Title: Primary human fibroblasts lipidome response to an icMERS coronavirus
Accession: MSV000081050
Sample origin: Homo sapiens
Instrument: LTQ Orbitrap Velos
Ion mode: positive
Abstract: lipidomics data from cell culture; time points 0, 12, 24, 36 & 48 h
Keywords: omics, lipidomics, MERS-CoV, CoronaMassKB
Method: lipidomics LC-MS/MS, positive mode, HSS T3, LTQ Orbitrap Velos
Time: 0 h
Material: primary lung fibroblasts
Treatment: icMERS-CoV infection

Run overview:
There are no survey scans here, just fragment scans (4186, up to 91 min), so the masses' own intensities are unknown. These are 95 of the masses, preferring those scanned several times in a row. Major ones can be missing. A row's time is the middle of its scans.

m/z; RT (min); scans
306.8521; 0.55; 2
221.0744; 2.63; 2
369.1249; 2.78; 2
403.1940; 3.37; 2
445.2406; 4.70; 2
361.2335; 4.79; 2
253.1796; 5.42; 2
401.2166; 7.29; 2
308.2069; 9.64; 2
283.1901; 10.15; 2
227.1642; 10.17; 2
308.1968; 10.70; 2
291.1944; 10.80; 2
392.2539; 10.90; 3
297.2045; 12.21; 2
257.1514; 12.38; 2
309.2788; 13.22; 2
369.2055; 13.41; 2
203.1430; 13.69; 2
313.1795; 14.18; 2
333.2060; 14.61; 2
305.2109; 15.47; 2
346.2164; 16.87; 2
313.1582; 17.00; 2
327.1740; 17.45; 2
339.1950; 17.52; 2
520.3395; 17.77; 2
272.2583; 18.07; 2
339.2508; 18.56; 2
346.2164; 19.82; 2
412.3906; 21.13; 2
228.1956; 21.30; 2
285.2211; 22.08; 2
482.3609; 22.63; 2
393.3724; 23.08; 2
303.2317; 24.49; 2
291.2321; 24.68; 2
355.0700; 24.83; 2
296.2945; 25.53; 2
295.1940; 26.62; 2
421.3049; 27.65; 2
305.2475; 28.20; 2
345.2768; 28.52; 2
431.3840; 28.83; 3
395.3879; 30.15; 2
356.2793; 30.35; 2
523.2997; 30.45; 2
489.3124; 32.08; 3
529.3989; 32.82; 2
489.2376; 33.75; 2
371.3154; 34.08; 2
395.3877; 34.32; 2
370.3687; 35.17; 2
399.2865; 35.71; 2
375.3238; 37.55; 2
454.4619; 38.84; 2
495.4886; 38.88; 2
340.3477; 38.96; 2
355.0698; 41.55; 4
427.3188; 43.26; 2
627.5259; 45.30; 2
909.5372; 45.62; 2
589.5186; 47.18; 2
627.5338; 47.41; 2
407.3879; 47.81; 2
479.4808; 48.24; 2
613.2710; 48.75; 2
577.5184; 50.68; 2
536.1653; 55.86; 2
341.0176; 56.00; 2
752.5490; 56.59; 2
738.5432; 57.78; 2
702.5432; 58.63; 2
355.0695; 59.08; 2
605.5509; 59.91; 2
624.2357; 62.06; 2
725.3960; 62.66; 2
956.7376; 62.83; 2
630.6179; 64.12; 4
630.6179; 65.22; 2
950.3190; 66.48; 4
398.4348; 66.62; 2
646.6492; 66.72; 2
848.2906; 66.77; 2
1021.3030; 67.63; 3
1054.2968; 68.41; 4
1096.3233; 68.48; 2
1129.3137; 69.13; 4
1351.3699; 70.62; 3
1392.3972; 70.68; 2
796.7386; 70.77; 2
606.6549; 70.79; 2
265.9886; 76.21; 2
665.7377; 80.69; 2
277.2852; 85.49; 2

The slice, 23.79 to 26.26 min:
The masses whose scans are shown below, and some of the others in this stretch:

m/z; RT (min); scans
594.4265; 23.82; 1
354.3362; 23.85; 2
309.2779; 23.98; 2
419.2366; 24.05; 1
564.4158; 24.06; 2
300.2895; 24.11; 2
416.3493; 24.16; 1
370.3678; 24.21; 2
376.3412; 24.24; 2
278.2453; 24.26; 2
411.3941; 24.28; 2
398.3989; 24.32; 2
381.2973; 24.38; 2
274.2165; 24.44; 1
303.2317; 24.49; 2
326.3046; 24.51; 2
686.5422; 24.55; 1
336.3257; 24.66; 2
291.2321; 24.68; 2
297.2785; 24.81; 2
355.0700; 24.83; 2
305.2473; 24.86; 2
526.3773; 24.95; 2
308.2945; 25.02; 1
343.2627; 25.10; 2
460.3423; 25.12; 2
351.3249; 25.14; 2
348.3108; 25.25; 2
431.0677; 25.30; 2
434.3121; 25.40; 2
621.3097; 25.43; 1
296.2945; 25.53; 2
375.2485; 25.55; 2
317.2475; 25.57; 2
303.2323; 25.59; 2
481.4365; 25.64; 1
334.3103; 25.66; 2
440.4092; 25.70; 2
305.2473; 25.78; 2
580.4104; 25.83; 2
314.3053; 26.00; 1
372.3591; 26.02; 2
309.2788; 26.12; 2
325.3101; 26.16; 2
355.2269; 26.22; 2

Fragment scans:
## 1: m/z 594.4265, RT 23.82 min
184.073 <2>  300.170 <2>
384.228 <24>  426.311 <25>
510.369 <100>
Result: Candidate ion formulas, none certain: C36H56N3O4+, score 0.44. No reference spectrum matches.

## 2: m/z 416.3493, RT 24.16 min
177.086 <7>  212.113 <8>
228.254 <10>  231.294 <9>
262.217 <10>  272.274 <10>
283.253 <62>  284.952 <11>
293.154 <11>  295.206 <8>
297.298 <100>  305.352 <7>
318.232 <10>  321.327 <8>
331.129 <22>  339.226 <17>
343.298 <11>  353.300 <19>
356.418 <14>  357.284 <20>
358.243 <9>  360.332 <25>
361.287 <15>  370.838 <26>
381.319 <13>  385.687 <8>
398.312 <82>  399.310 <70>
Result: Ion formula probably C25H47NNaO2+. This ion alone may not settle the call.

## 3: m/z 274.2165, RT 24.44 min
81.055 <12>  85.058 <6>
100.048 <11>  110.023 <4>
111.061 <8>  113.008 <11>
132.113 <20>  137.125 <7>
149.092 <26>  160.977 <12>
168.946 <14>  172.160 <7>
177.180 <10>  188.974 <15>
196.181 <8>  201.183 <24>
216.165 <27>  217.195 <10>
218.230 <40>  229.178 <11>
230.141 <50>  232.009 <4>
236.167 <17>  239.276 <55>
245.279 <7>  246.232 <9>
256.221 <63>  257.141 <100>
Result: No formula scored well. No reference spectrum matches.

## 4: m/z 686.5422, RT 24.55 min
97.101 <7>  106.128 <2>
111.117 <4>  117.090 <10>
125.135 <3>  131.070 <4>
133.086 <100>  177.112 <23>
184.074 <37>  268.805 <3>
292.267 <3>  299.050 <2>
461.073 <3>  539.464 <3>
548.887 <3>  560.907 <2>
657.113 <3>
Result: Low-mass fragments fit 133.086 C6H13O3+, 97.101 C7H13+. No formula scored well. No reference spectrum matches.

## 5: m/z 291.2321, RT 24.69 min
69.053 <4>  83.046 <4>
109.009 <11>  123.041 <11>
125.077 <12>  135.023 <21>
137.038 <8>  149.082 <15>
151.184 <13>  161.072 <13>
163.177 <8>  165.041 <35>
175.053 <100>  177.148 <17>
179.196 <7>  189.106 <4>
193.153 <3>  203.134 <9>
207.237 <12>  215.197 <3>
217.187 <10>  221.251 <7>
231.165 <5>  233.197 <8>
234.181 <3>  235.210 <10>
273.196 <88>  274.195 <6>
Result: Composition C19H31O2+; not identified further. This scan alone may not settle the call. Some main peaks are unassigned, so the spectrum may be mixed.

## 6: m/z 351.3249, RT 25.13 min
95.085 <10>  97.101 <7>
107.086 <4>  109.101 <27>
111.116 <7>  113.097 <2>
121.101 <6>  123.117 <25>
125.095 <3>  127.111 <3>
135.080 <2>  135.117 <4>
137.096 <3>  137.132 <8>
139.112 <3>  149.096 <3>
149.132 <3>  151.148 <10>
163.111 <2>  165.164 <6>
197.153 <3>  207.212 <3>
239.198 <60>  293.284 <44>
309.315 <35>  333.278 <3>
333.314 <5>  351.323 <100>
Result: Mass differences fit C2H2O to 309.315. Low-mass fragments fit 165.164 C12H21+, 151.148 C11H19+, 137.132 C10H17+, 137.096 C9H13O+, 135.117 C10H15+, 123.117 C9H15+, 121.101 C9H13+, 111.116 C8H15+, 109.101 C8H13+, 107.086 C8H11+, 97.101 C7H13+, 95.085 C7H11+. No formula scored well. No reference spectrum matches.

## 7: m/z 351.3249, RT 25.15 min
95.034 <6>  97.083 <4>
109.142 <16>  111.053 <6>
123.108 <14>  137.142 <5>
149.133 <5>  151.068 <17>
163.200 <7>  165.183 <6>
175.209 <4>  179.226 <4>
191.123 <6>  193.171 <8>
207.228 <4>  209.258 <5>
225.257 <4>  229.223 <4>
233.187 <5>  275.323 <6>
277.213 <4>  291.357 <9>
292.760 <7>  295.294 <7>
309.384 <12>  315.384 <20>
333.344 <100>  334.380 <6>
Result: Composition C23H43O2+; not identified further. This scan alone may not settle the call. Some main peaks are unassigned, so the spectrum may be mixed.

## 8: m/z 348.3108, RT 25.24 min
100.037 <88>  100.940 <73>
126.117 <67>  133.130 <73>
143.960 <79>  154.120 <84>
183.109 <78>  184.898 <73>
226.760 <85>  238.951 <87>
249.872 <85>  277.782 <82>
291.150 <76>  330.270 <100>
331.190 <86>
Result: Ion formula probably C19H42NO4+. This scan alone may not settle the call.

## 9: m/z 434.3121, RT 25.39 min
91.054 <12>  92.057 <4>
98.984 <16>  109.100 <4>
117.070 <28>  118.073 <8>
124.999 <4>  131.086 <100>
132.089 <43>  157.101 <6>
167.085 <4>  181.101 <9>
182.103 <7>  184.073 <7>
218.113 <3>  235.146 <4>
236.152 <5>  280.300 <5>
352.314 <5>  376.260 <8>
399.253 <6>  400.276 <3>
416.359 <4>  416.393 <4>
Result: Low-mass fragments fit 157.101 C12H13+, 131.086 C10H11+, 117.070 C9H9+, 91.054 C7H7+. No formula scored well. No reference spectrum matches.

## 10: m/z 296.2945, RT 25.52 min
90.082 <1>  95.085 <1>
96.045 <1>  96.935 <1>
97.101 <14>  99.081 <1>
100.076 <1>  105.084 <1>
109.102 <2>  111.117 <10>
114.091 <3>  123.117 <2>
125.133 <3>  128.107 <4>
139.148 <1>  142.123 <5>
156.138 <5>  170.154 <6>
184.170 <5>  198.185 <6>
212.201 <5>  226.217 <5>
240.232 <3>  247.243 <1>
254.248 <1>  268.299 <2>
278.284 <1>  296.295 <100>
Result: Ion C19H38NO+, likely [M+H]+ of C19H37NO; structure open.
Fragment ions: 95.085: C7H11+; 97.101: C7H13+; 99.081: C6H11O+; 100.076: C5H10NO+; 109.102: C8H13+; 111.117: C8H15+; 114.091: C6H12NO+; 123.117: C9H15+; 125.133: C9H17+; 128.107: C7H14NO+; 139.148: C10H19+; 142.123: C8H16NO+; 156.138: C9H18NO+; 170.154: C10H20NO+; 184.170: C11H22NO+; 198.185: C12H24NO+; 212.201: C13H26NO+; 226.217: C14H28NO+; 240.232: C15H30NO+; 247.243: C18H31+; 254.248: C16H32NO+; 268.299: C18H38N+; 278.284: C19H36N+; 296.295: C19H38NO+ (precursor)

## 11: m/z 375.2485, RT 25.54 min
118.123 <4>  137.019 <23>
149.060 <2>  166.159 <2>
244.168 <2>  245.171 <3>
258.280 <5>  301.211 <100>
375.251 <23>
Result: Candidate ion formulas, none certain: C18H35N2O6+, score 0.75. Top candidate: [M+H]+ of C18H34N2O6. Assuming C18H35N2O6+: fragment formulas: 301.211 C15H29N2O4+, 137.019 C2H5N2O5+, 118.123 C6H16NO+. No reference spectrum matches.

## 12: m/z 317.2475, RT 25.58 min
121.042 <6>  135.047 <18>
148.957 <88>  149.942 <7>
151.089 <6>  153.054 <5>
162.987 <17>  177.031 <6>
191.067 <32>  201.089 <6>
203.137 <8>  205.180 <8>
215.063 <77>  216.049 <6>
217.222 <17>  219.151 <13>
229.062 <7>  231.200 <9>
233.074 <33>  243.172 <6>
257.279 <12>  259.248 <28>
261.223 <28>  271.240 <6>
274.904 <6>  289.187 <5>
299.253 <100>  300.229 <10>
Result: Composition C21H33O2+; not identified further. This scan alone may not settle the call. Some main peaks are unassigned, so the spectrum may be mixed.

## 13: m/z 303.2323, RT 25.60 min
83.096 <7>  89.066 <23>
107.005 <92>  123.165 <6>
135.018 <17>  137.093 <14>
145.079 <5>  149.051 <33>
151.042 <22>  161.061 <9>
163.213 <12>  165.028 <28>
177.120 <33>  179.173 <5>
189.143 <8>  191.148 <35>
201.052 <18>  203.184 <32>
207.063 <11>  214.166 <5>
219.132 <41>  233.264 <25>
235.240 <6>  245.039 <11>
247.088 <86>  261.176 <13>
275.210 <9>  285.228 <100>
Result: Composition C20H31O2+; not identified further. This scan alone may not settle the call. Some main peaks are unassigned, so the spectrum may be mixed.

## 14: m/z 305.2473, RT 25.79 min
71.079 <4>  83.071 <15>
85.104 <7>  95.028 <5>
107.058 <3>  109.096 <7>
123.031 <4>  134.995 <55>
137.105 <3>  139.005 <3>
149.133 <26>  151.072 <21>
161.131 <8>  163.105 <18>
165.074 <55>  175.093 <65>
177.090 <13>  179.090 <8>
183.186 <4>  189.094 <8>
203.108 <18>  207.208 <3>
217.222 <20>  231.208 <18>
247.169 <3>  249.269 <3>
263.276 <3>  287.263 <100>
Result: Ion formula probably C20H33O2+. Some main peaks are unassigned, so the spectrum may be mixed.

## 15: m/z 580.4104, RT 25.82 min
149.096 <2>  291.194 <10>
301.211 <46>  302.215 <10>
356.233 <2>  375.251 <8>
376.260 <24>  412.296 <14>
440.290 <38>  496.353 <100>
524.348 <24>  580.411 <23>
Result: Ion formula probably C35H54N3O4+.
Fragment ions: 301.211: C15H29N2O4+; 376.260: C21H34N3O3+; 412.296: C25H38N3O2+; 440.290: C26H38N3O3+; 496.353: C30H46N3O3+; 524.348: C31H46N3O4+; 580.411: C35H54N3O4+ (precursor)

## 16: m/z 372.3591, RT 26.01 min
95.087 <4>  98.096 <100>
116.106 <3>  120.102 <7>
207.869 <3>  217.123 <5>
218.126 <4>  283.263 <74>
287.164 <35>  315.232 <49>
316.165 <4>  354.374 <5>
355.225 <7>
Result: Low-mass fragments fit 120.102 C5H14NO2+, 98.096 C6H12N+. No formula scored well. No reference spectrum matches.

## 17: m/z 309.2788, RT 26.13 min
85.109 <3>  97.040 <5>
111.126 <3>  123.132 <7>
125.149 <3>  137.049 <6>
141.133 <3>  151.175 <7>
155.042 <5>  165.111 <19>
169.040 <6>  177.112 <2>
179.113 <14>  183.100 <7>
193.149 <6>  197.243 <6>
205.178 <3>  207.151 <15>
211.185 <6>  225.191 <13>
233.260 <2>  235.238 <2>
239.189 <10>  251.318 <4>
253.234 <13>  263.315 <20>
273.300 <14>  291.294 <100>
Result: Ion formula probably C20H37O2+. Some main peaks are unassigned, so the spectrum may be mixed.

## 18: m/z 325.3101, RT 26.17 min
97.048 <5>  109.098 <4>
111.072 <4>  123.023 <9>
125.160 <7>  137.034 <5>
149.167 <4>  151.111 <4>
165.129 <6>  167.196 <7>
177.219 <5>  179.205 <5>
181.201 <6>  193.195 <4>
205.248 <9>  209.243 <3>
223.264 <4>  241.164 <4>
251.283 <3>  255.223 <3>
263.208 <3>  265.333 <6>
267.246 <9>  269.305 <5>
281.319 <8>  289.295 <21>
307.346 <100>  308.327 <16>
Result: Composition C21H41O2+; not identified further. This scan alone may not settle the call. Some main peaks are unassigned, so the spectrum may be mixed.

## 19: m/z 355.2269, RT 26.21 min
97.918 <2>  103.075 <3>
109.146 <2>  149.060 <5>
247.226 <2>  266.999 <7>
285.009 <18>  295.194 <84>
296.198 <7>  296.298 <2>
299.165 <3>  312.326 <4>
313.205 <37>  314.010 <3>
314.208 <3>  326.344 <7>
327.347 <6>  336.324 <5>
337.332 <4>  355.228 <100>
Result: Likely siloxane background ion. This scan alone may not settle the call.

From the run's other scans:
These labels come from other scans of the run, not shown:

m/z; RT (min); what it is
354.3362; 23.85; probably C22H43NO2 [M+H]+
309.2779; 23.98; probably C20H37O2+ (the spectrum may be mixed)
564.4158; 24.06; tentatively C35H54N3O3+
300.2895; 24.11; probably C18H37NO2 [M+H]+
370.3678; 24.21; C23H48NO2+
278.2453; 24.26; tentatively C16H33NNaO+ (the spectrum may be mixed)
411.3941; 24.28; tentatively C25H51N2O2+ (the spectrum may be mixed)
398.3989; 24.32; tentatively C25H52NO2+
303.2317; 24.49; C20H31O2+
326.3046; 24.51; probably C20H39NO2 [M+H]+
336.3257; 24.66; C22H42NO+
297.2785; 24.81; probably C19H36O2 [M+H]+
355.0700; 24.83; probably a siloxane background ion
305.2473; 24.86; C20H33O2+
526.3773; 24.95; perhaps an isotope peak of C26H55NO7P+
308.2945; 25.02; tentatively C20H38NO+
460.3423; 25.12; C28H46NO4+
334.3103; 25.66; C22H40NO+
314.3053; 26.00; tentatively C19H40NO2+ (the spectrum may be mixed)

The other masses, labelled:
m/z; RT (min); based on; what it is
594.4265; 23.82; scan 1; unlabelled
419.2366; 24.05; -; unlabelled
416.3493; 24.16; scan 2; tentatively C25H47NNaO2+
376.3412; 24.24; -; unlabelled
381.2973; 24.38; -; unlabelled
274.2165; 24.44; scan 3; unlabelled
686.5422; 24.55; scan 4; unlabelled
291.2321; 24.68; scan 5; probably C19H31O2+ (the spectrum may be mixed)
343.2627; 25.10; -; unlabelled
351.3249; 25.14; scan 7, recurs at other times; probably C23H43O2+ (the spectrum may be mixed) (perhaps background, or a peak's tail)
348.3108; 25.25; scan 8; tentatively C19H42NO4+
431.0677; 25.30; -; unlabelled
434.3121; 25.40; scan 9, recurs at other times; unlabelled (perhaps background, or a peak's tail)
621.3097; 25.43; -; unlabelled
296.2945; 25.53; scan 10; probably C19H37NO [M+H]+
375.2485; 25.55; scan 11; unlabelled
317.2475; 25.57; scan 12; probably C21H33O2+ (the spectrum may be mixed)
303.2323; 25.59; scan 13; probably C20H31O2+ (the spectrum may be mixed)
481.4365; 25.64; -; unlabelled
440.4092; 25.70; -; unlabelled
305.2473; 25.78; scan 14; tentatively C20H33O2+ (the spectrum may be mixed)
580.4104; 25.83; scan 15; tentatively C35H54N3O4+
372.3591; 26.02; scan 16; unlabelled
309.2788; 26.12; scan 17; tentatively C20H37O2+ (the spectrum may be mixed)
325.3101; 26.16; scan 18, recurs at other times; probably C21H41O2+ (the spectrum may be mixed) (perhaps background, or a peak's tail)
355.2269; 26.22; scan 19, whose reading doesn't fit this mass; unlabelled